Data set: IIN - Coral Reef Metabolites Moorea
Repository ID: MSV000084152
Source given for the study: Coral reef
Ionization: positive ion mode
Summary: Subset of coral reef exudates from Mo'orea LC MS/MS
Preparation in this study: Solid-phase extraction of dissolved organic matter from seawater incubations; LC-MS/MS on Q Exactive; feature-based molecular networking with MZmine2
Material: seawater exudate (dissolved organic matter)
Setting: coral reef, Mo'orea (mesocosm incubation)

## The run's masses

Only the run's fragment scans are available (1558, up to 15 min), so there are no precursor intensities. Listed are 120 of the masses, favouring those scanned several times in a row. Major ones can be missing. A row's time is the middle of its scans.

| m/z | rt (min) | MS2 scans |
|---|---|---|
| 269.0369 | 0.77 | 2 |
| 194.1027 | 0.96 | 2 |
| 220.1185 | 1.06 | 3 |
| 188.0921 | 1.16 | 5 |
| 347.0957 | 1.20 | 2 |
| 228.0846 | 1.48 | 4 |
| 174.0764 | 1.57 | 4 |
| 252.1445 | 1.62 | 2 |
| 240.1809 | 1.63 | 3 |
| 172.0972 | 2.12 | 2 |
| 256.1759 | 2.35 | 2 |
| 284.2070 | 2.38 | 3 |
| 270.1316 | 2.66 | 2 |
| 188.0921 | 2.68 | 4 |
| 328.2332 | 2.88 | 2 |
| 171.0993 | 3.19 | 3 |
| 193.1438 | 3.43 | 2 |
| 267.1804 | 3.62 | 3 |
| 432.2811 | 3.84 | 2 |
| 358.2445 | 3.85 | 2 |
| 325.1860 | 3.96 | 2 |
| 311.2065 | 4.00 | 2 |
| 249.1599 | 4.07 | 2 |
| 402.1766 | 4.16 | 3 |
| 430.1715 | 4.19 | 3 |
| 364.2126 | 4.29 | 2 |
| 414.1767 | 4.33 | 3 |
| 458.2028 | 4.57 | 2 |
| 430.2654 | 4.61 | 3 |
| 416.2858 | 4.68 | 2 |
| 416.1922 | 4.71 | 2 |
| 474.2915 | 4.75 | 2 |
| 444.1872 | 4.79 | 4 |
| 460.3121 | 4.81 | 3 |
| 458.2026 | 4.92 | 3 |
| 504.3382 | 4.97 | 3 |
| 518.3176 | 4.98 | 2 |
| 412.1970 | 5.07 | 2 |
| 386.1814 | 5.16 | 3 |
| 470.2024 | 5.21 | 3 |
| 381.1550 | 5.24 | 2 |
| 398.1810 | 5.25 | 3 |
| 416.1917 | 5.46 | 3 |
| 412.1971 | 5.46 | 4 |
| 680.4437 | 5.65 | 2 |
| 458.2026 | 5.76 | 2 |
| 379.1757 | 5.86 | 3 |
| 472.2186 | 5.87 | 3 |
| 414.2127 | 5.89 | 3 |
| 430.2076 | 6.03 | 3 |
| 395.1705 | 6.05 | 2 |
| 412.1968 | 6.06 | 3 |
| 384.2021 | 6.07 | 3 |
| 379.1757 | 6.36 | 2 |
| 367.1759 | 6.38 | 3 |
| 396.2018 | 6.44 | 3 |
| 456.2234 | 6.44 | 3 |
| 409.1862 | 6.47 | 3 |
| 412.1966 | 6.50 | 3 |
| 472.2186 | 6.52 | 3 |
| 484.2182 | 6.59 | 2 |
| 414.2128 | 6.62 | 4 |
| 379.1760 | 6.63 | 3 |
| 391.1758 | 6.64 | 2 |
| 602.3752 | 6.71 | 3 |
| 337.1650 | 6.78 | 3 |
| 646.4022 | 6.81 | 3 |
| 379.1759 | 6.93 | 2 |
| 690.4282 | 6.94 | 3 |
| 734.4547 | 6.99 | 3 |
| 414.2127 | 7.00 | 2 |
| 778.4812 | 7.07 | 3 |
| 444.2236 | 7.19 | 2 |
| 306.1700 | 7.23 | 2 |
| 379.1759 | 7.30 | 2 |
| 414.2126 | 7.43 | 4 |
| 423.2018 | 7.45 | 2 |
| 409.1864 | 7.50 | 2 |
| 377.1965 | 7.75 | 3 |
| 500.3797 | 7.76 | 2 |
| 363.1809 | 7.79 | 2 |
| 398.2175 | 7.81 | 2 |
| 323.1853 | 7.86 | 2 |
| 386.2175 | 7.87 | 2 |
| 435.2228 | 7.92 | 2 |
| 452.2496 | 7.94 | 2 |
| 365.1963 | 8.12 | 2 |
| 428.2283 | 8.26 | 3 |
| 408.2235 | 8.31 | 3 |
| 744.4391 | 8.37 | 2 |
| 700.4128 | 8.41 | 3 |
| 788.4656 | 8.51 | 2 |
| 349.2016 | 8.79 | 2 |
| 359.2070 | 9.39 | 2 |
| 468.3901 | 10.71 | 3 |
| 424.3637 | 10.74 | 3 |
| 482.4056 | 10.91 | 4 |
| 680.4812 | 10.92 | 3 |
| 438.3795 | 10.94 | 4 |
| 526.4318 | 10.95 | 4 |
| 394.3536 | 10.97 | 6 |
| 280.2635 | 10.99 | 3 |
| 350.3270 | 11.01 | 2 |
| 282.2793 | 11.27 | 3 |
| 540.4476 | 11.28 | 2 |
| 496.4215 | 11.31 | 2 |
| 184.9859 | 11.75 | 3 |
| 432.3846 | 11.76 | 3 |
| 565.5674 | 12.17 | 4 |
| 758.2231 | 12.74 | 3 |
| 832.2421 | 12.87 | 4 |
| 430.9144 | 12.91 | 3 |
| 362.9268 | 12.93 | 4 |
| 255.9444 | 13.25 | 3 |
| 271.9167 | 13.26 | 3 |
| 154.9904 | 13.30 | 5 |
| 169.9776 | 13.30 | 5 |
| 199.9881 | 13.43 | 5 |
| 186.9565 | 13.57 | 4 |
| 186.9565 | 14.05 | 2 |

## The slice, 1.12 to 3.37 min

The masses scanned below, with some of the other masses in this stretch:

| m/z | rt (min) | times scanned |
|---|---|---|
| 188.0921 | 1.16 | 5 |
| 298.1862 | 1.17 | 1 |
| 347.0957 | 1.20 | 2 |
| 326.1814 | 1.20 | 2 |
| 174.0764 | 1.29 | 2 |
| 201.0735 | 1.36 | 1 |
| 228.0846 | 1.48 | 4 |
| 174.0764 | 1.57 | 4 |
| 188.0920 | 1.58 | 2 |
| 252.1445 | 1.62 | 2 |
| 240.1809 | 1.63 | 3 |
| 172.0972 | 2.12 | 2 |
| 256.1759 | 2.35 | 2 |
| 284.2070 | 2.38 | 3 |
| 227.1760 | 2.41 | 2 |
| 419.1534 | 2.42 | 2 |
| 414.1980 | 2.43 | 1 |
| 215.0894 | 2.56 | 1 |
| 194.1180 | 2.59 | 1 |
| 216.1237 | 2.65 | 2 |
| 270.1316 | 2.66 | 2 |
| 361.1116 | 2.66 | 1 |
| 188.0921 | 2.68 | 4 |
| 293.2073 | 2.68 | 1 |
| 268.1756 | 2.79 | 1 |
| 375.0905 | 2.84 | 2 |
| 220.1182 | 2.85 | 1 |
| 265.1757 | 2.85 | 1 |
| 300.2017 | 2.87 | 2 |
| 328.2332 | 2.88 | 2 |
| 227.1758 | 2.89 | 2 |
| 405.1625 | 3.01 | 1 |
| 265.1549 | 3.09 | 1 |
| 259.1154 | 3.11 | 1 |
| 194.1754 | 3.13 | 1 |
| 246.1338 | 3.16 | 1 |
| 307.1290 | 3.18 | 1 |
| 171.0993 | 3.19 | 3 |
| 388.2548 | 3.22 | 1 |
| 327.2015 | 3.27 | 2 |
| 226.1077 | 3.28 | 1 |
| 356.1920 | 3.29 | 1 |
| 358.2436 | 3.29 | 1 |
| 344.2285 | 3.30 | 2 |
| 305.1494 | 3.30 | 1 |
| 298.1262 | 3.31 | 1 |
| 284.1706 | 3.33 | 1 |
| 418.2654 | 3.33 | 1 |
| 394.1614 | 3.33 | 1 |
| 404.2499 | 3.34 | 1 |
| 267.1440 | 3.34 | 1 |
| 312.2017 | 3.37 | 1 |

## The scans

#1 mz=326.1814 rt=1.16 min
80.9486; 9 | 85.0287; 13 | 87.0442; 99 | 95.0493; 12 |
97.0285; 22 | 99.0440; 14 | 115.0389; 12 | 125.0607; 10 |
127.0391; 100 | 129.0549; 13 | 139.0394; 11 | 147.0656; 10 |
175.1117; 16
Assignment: Ion formula probably C13H28NO8+. The call may need more than this one scan. Estimated probability 0.73.
Annotated peaks:
  175.1117 = C12H15O+
  147.0656 = C6H11O4+
  139.0394 = C7H7O3+
  129.0549 = C6H9O3+
  127.0391 = C6H7O3+
  125.0607 = C7H9O2+
  115.0389 = C5H7O3+
  99.0440 = C5H7O2+
  97.0285 = C5H5O2+
  95.0493 = C6H7O+
  87.0442 = C4H7O2+
  85.0287 = C4H5O2+

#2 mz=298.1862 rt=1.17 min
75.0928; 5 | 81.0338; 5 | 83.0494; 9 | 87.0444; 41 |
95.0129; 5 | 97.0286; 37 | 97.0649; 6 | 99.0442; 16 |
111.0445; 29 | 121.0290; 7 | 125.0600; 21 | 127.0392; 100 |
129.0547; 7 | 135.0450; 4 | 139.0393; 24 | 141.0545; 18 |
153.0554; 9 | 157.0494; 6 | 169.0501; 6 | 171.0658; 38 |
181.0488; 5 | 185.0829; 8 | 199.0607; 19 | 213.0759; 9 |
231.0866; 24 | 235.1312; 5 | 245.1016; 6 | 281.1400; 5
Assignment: By mass alone: 97.0649 C6H9O+, 97.0286 C5H5O2+, 87.0444 C4H7O2+, 83.0494 C5H7O+, 81.0338 C5H5O+.

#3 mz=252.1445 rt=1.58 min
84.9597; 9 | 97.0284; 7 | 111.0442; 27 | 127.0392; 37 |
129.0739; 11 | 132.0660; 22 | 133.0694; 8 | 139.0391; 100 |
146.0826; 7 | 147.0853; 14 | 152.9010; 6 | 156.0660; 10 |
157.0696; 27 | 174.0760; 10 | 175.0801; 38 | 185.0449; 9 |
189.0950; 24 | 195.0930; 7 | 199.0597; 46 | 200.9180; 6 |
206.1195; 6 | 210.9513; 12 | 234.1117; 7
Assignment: Ion formula probably C10H22NO6+. Estimated probability 0.72.
Annotated peaks:
  174.0760 = C7H12NO4+
  156.0660 = C7H10NO3+
  139.0391 = C7H7O3+
  127.0392 = C6H7O3+
  111.0442 = C6H7O2+
  97.0284 = C5H5O2+

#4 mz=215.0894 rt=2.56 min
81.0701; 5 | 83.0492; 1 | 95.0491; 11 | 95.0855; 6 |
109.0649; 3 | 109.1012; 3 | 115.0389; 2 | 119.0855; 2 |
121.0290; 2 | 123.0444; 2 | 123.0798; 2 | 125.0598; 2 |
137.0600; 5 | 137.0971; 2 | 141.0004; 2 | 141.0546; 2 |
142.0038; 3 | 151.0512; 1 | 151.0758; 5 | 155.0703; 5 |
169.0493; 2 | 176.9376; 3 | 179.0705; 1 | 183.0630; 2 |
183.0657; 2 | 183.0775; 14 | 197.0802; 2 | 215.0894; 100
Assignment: Ion formula probably C8H16NaO5+. The call may need more than this one scan. Estimated probability 0.73.
Annotated peaks:
  215.0894 = precursor
  183.0630 = C7H12NaO4+
  155.0703 = C8H11O3+
  141.0546 = C7H9O3+
  137.0600 = C8H9O2+
  125.0598 = C7H9O2+
  123.0798 = C8H11O+
  123.0444 = C7H7O2+
  115.0389 = C5H7O3+
  109.0649 = C7H9O+
  95.0855 = C7H11+
  95.0491 = C6H7O+
  83.0492 = C5H7O+
  81.0701 = C6H9+

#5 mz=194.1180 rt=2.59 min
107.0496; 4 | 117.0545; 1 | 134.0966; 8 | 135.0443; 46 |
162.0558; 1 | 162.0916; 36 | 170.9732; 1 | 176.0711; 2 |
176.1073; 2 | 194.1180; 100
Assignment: Likely formula C11H15NO2 ([M+H]+, ion C11H16NO2+). Estimated probability 0.78.
Annotated peaks:
  194.1180 = precursor
  176.1073 = C11H14NO+
  162.0916 = C10H12NO+
  135.0443 = C8H7O2+
  134.0966 = C9H12N+
  107.0496 = C7H7O+

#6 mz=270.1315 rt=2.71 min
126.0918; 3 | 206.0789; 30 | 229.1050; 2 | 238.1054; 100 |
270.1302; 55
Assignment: Ion formula probably C11H21NNaO5+. Estimated probability 0.62.
Annotated peaks:
  270.1302 = precursor
  238.1054 = C10H17NNaO4+

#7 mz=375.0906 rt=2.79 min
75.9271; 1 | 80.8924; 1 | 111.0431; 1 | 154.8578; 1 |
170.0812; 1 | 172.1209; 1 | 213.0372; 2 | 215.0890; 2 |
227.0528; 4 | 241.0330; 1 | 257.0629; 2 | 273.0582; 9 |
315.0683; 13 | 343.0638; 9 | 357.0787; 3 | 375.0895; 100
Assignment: Mass differences fit CH4O to 343.0638, C6H10O5 to 213.0372. Ranked ion formulas (unconfirmed): C13H20NaO11+, score 0.61; C19H19O6S+, score 0.12. The first would be C13H20O11 as [M+Na]+. If C13H20NaO11+: peaks explained: 357.0787 C13H18NaO10+, 343.0638 C12H16NaO10+, 315.0683 C11H16NaO9+, 273.0582 C9H14NaO8+, 257.0629 C9H14NaO7+, 241.0330 C8H10NaO7+, 227.0528 C8H12NaO6+, 215.0890 C8H16NaO5+, 213.0372 C7H10NaO6+.

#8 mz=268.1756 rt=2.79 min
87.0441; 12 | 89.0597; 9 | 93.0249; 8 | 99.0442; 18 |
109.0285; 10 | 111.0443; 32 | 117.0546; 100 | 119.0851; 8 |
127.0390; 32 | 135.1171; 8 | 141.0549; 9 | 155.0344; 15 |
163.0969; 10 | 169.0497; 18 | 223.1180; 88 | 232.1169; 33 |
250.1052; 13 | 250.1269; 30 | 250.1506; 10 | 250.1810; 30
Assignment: Likely formula C11H22O6 ([M+NH4]+, ion C11H26NO6+). Estimated probability 0.87.
Annotated peaks:
  223.1180 = C9H19O6+
  163.0969 = C7H15O4+
  141.0549 = C7H9O3+
  135.1171 = C10H15+
  127.0390 = C6H7O3+
  119.0851 = C9H11+
  117.0546 = C5H9O3+
  111.0443 = C6H7O2+
  109.0285 = C6H5O2+
  99.0442 = C5H7O2+
  89.0597 = C4H9O2+
  87.0441 = C4H7O2+

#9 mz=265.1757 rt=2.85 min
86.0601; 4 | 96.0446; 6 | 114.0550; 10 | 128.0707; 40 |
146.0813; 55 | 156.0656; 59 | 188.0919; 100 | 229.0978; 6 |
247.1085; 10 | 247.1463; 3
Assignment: By mass alone: 146.0813 C6H12NO3+. Ranked ion formulas (unconfirmed): C11H25N2O5+, score 0.50.

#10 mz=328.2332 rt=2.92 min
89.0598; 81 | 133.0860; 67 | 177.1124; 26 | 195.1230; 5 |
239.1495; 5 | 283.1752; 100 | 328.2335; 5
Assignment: Tentatively CCOCCOCCOCCOCCOCCOCCO (C14H30O7, [M+NH4]+). Estimated probability 0.63. Likely class: Organooxygen compounds.
Annotated peaks:
  328.2335 = precursor
  283.1752 = C12H27O7+
  239.1495 = C10H23O6+
  195.1230 = C8H19O5+
  177.1124 = C8H17O4+
  133.0860 = C6H13O3+
  89.0598 = C4H9O2+
Structure candidates for C14H30O7 [M+NH4]+, most likely first:
  CCOCCOCCOCCOCCOCCOCCO 0.63
  none of these 0.37

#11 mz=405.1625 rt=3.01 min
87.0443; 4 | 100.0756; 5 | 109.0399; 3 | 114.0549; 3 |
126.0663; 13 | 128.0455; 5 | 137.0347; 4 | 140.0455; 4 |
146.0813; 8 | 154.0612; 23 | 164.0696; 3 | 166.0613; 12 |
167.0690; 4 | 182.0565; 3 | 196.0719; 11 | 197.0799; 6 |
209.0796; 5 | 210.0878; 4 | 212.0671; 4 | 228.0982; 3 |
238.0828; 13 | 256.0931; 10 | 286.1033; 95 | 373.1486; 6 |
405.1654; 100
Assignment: By mass alone: 154.0612 C6H8N3O2+, 146.0813 C6H12NO3+, 126.0663 C5H8N3O+, 100.0756 C5H10NO+. Ranked ion formulas (unconfirmed): C15H25N4O9+, score 0.15.

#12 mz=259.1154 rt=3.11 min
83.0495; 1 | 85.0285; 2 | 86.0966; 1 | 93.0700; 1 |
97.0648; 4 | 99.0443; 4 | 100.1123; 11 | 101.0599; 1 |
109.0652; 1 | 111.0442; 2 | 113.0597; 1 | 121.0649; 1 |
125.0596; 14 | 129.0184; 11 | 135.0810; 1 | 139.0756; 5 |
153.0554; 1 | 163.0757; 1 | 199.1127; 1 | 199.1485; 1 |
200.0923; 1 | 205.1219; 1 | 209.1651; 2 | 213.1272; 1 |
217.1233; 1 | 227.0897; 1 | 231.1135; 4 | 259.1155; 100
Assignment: Ion formula probably C10H20NaO6+. Estimated probability 0.75.
Annotated peaks:
  259.1155 = precursor
  227.0897 = C9H16NaO5+
  163.0757 = C10H11O2+
  153.0554 = C8H9O3+
  139.0756 = C8H11O2+
  135.0810 = C9H11O+
  129.0184 = C5H5O4+
  125.0596 = C7H9O2+
  121.0649 = C8H9O+
  113.0597 = C6H9O2+
  111.0442 = C6H7O2+
  109.0652 = C7H9O+
  101.0599 = C5H9O2+
  99.0443 = C5H7O2+
  97.0648 = C6H9O+
  93.0700 = C7H9+
  85.0285 = C4H5O2+
  83.0495 = C5H7O+

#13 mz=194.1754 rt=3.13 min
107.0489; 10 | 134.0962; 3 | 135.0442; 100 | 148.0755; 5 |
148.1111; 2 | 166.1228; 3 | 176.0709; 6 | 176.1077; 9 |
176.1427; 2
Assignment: No annotation.

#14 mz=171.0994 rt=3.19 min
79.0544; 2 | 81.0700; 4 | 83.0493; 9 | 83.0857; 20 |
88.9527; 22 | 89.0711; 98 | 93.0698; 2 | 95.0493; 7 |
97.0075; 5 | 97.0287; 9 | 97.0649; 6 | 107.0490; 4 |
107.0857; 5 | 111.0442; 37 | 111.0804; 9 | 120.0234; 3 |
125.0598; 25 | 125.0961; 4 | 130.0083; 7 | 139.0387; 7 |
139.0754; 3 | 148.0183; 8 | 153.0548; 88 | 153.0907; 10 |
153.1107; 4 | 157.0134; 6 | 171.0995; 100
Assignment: Ion formula C7H16NaO3+; adduct and structure open. This ion alone may not settle the call.

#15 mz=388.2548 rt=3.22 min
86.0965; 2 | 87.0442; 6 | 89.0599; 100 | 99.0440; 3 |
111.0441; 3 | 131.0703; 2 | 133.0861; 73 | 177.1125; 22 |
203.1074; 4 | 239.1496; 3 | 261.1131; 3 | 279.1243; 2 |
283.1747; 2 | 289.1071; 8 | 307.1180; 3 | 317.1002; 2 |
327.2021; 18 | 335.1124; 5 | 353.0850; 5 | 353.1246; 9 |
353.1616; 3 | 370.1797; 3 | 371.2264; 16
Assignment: Likely Octaethylene glycol, OCCOCCOCCOCCOCCOCCOCCOCCO (C16H34O9, [M+NH4]+). Estimated probability 0.86. Likely class: Organooxygen compounds.
Annotated peaks:
  327.2021 = C14H31O8+ (*OCCOCCOCCOCCOCCOCCOCCO)
  177.1125 = C8H17O4+ (*CCOCCOCCOCCO)
  133.0861 = C6H13O3+ (*CCOCCOCCO)
  89.0599 = C4H9O2+ (*CCOCCO)
  87.0442 = C4H7O2+
Structure candidates for C16H34O9 [M+NH4]+, most likely first:
  Octaethylene glycol, OCCOCCOCCOCCOCCOCCOCCOCCO 0.86
  none of these 0.14

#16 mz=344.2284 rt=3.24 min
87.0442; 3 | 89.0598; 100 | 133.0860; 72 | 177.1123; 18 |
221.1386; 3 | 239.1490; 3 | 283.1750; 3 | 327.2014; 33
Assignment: Best structure, with high confidence: heptaethylene glycol, OCCOCCOCCOCCOCCOCCOCCO (C14H30O8, [M+NH4]+). Estimated probability 0.96.
Annotated peaks:
  327.2014 = C14H31O8+
  177.1123 = C8H17O4+ (*CCOCCOCCOCCO)
  133.0860 = C6H13O3+ (*CCOCCOCCO)
  89.0598 = C4H9O2+ (*CCOCCO)
Structure candidates for C14H30O8 [M+NH4]+, most likely first:
  heptaethylene glycol, OCCOCCOCCOCCOCCOCCOCCO 0.96
  none of these 0.04

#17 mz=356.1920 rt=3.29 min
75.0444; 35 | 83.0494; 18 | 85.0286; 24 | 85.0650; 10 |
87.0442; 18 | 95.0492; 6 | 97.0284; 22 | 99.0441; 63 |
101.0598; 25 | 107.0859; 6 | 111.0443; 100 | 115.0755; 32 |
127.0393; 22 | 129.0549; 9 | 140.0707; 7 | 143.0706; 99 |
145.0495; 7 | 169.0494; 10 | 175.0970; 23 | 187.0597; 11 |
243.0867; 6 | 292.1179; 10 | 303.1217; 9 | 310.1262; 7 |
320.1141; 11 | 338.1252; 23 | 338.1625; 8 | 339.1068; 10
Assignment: Likely formula C14H26O9 ([M+NH4]+, ion C14H30NO9+). A better scan would help confirm this. Estimated probability 0.75.
Annotated peaks:
  243.0867 = C11H15O6+
  187.0597 = C8H11O5+
  175.0970 = C8H15O4+
  169.0494 = C8H9O4+
  145.0495 = C6H9O4+
  143.0706 = C7H11O3+
  129.0549 = C6H9O3+
  127.0393 = C6H7O3+
  115.0755 = C6H11O2+
  111.0443 = C6H7O2+
  107.0859 = C8H11+
  101.0598 = C5H9O2+
  99.0441 = C5H7O2+
  97.0284 = C5H5O2+
  95.0492 = C6H7O+
  87.0442 = C4H7O2+
  85.0650 = C5H9O+
  85.0286 = C4H5O2+
  83.0494 = C5H7O+
  75.0444 = C3H7O2+

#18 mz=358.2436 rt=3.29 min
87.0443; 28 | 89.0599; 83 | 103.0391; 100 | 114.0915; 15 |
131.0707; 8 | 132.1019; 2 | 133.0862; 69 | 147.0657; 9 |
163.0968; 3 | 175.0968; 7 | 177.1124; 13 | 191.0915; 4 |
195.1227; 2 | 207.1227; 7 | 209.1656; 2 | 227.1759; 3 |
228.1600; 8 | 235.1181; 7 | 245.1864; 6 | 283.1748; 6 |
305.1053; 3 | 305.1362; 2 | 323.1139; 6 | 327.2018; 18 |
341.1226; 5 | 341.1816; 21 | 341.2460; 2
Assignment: Ion formula probably C15H36NO8+. Estimated probability 0.53.
Annotated peaks:
  327.2018 = C14H31O8+
  283.1748 = C12H27O7+
  228.1600 = C12H22NO3+
  191.0915 = C8H15O5+
  177.1124 = C8H17O4+
  175.0968 = C8H15O4+
  147.0657 = C6H11O4+
  133.0862 = C6H13O3+
  131.0707 = C6H11O3+
  103.0391 = C4H7O3+
  89.0599 = C4H9O2+
  87.0443 = C4H7O2+

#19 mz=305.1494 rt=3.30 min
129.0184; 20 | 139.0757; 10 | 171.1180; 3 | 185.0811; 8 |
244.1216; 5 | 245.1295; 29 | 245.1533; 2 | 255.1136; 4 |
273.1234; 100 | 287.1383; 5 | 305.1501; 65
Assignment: Ion formula probably C16H21N2O4+. A better scan would help confirm this. Estimated probability 0.68.
Annotated peaks:
  305.1501 = precursor
  273.1234 = C15H17N2O3+
  255.1136 = C15H15N2O2+
  245.1295 = C14H17N2O2+
  185.0811 = C9H13O4+
  139.0757 = C8H11O2+
  129.0184 = C5H5O4+
Structure candidates for C16H20N2O4 [M+H]+, most likely first:
  Tomaymycin, CC=C1CC2C(OC)Nc3cc(O)c(OC)cc3C(=O)N2C1 0.24
  none of these 0.76

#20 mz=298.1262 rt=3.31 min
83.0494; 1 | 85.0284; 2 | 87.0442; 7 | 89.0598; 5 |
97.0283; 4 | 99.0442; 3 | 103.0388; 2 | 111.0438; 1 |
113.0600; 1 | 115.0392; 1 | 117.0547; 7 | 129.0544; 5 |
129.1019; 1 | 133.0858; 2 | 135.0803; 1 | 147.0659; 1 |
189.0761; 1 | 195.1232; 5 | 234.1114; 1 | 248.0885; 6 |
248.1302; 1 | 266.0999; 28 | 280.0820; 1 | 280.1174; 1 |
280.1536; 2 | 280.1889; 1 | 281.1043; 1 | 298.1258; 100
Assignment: Mass differences fit CH4O to 266.0999. By mass alone: 133.0858 C6H13O3+, 129.0544 C6H9O3+, 117.0547 C5H9O3+, 103.0388 C4H7O3+, 99.0442 C5H7O2+, 97.0283 C5H5O2+, 89.0598 C4H9O2+, 87.0442 C4H7O2+, 85.0284 C4H5O2+. Ranked ion formulas (unconfirmed): C12H21NNaO6+, score 0.32.

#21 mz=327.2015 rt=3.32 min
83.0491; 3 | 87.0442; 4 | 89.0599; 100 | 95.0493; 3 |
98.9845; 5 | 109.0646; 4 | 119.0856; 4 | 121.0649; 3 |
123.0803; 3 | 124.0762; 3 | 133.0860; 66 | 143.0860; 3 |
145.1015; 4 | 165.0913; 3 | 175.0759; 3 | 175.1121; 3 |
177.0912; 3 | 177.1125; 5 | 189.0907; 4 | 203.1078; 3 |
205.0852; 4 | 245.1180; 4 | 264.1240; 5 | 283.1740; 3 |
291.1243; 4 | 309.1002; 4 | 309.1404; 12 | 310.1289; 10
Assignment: Appears at about the same time as scan 16, and together they fit one molecule, C14H30O8, as [M+NH4]+ there and [M+H]+ here. [M+H]+ of C14H30O8; a weak lead is heptaethylene glycol, OCCOCCOCCOCCOCCOCCOCCO or something close to it. Estimated probability 0.68.
Annotated peaks:
  177.1125 = C8H17O4+
  145.1015 = C11H13+
  133.0860 = C6H13O3+
  119.0856 = C9H11+
  109.0646 = C7H9O+
  89.0599 = C4H9O2+
  87.0442 = C4H7O2+
Structure candidates for C14H30O8 [M+H]+, most likely first:
  heptaethylene glycol, OCCOCCOCCOCCOCCOCCOCCO 0.13
  none of these 0.87

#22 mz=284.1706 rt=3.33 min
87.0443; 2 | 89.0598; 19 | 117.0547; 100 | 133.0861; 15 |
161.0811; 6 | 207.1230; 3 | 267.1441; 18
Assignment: Tentatively COC(=O)COCCOCCOCCOCCO (C11H22O7, [M+NH4]+). Estimated probability 0.69. Likely class: Carboxylic acids and derivatives.
Annotated peaks:
  267.1441 = C11H23O7+
  133.0861 = C6H13O3+
  117.0547 = C5H9O3+
  89.0598 = C4H9O2+
Structure candidates for C11H22O7 [M+NH4]+, most likely first:
  COC(=O)COCCOCCOCCOCCO 0.69
  none of these 0.31

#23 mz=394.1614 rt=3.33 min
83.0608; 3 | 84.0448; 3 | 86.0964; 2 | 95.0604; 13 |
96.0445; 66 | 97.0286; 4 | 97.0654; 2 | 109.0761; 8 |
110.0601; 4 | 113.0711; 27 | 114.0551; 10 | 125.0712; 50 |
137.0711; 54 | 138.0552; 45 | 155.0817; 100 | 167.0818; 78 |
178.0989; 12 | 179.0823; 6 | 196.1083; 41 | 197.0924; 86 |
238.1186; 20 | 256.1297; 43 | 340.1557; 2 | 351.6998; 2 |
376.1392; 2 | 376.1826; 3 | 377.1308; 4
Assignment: Ion formula probably C18H24N3O7+. Estimated probability 0.60.
Annotated peaks:
  256.1297 = C11H18N3O4+
  238.1186 = C11H16N3O3+
  197.0924 = C9H13N2O3+
  196.1083 = C9H14N3O2+
  179.0823 = C9H11N2O2+
  178.0989 = C11H14O2+•
  167.0818 = C8H11N2O2+
  155.0817 = C7H11N2O2+
  138.0552 = C7H8NO2+
  137.0711 = C7H9N2O+
  125.0712 = C6H9N2O+
  114.0551 = C5H8NO2+
  113.0711 = C5H9N2O+
  109.0761 = C6H9N2+
  96.0445 = C5H6NO+
  95.0604 = C5H7N2+

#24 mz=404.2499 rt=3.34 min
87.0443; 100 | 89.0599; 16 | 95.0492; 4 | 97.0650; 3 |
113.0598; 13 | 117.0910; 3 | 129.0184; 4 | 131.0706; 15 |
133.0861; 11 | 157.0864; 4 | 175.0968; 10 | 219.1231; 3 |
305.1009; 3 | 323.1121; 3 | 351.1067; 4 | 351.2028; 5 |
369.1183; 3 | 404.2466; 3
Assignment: Ion formula probably C16H38NO10+. This ion alone may not settle the call. Estimated probability 0.50.
Annotated peaks:
  404.2466 = precursor
  351.2028 = C16H31O8+
  175.0968 = C8H15O4+
  133.0861 = C6H13O3+
  131.0706 = C6H11O3+
  129.0184 = C5H5O4+
  113.0598 = C6H9O2+
  89.0599 = C4H9O2+
  87.0443 = C4H7O2+

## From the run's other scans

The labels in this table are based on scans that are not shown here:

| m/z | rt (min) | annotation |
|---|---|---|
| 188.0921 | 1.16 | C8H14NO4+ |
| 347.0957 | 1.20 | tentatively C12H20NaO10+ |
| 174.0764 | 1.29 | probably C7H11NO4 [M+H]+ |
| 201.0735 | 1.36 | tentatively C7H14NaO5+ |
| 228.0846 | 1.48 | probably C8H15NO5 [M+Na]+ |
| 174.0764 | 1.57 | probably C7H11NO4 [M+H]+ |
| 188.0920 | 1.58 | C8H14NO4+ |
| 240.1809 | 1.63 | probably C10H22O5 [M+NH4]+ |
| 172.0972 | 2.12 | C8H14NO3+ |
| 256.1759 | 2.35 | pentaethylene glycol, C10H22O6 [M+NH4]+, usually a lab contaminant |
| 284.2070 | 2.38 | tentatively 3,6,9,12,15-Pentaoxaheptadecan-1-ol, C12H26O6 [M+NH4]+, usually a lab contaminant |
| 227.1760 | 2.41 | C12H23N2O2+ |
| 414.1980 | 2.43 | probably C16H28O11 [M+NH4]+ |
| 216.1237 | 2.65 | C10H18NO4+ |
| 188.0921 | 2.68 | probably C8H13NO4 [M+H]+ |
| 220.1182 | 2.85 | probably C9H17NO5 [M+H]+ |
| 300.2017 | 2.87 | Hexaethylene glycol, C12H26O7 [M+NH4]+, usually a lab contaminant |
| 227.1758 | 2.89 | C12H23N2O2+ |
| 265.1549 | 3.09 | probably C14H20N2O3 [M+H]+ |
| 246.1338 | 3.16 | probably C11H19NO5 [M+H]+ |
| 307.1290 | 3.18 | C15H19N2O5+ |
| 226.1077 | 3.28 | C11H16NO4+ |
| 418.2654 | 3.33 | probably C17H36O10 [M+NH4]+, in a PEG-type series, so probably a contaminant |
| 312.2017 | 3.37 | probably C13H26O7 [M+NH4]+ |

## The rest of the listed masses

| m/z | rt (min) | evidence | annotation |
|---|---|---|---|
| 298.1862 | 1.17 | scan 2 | unknown |
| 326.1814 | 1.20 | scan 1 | tentatively C13H28NO8+ |
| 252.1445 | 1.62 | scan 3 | tentatively C10H22NO6+ |
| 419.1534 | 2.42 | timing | probably [M+Na]+ of the molecule that gives 414.1980 (C16H28O11) |
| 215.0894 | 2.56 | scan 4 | tentatively C8H16NaO5+ |
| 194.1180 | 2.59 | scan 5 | probably C11H15NO2 [M+H]+ |
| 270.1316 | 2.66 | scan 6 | tentatively C11H21NNaO5+ |
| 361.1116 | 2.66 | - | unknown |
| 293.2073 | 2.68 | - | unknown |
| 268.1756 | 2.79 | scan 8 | probably C11H22O6 [M+NH4]+ |
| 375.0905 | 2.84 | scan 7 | unknown |
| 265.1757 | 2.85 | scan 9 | unknown |
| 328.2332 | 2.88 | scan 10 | tentatively CCOCCOCCOCCOCCOCCOCCO, C14H30O7 [M+NH4]+, usually a lab contaminant |
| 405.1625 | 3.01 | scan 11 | unknown |
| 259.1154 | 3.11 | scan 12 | tentatively C10H20NaO6+ |
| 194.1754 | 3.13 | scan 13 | unknown |
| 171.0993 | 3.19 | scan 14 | probably C7H16NaO3+ |
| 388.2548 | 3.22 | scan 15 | likely Octaethylene glycol, C16H34O9 [M+NH4]+, usually a lab contaminant |
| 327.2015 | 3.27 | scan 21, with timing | probably [M+H]+ of the molecule that gives 344.2285 (heptaethylene glycol), usually a lab contaminant |
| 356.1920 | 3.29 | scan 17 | probably C14H26O9 [M+NH4]+ |
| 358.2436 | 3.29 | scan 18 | tentatively C15H36NO8+, in a PEG-type series, so probably a contaminant |
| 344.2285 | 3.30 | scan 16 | heptaethylene glycol, C14H30O8 [M+NH4]+, usually a lab contaminant |
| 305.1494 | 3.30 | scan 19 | tentatively C16H21N2O4+ |
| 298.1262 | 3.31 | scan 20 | unknown |
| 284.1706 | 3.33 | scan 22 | tentatively COC(=O)COCCOCCOCCOCCO, C11H22O7 [M+NH4]+, usually a lab contaminant |
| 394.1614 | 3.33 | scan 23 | tentatively C18H24N3O7+ |
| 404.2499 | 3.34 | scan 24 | tentatively C16H38NO10+ |
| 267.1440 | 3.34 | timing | probably [M+H]+ of the molecule that gives 284.1706 (tentatively COC(=O)COCCOCCOCCOCCO), usually a lab contaminant |

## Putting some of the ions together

- At 2.43 min, 2 masses probably come from one molecule, C16H28O11: 414.1980 [M+NH4]+ and 419.1534 [M+Na]+.
- At 3.30 min, 2 masses probably come from one molecule, heptaethylene glycol (C14H30O8), usually a lab contaminant: 344.2285 [M+NH4]+ and 327.2015 [M+H]+.
- At 3.33 min, 2 masses probably come from one molecule, tentatively COC(=O)COCCOCCOCCOCCO (C11H22O7), usually a lab contaminant: 284.1706 [M+NH4]+ and 267.1440 [M+H]+.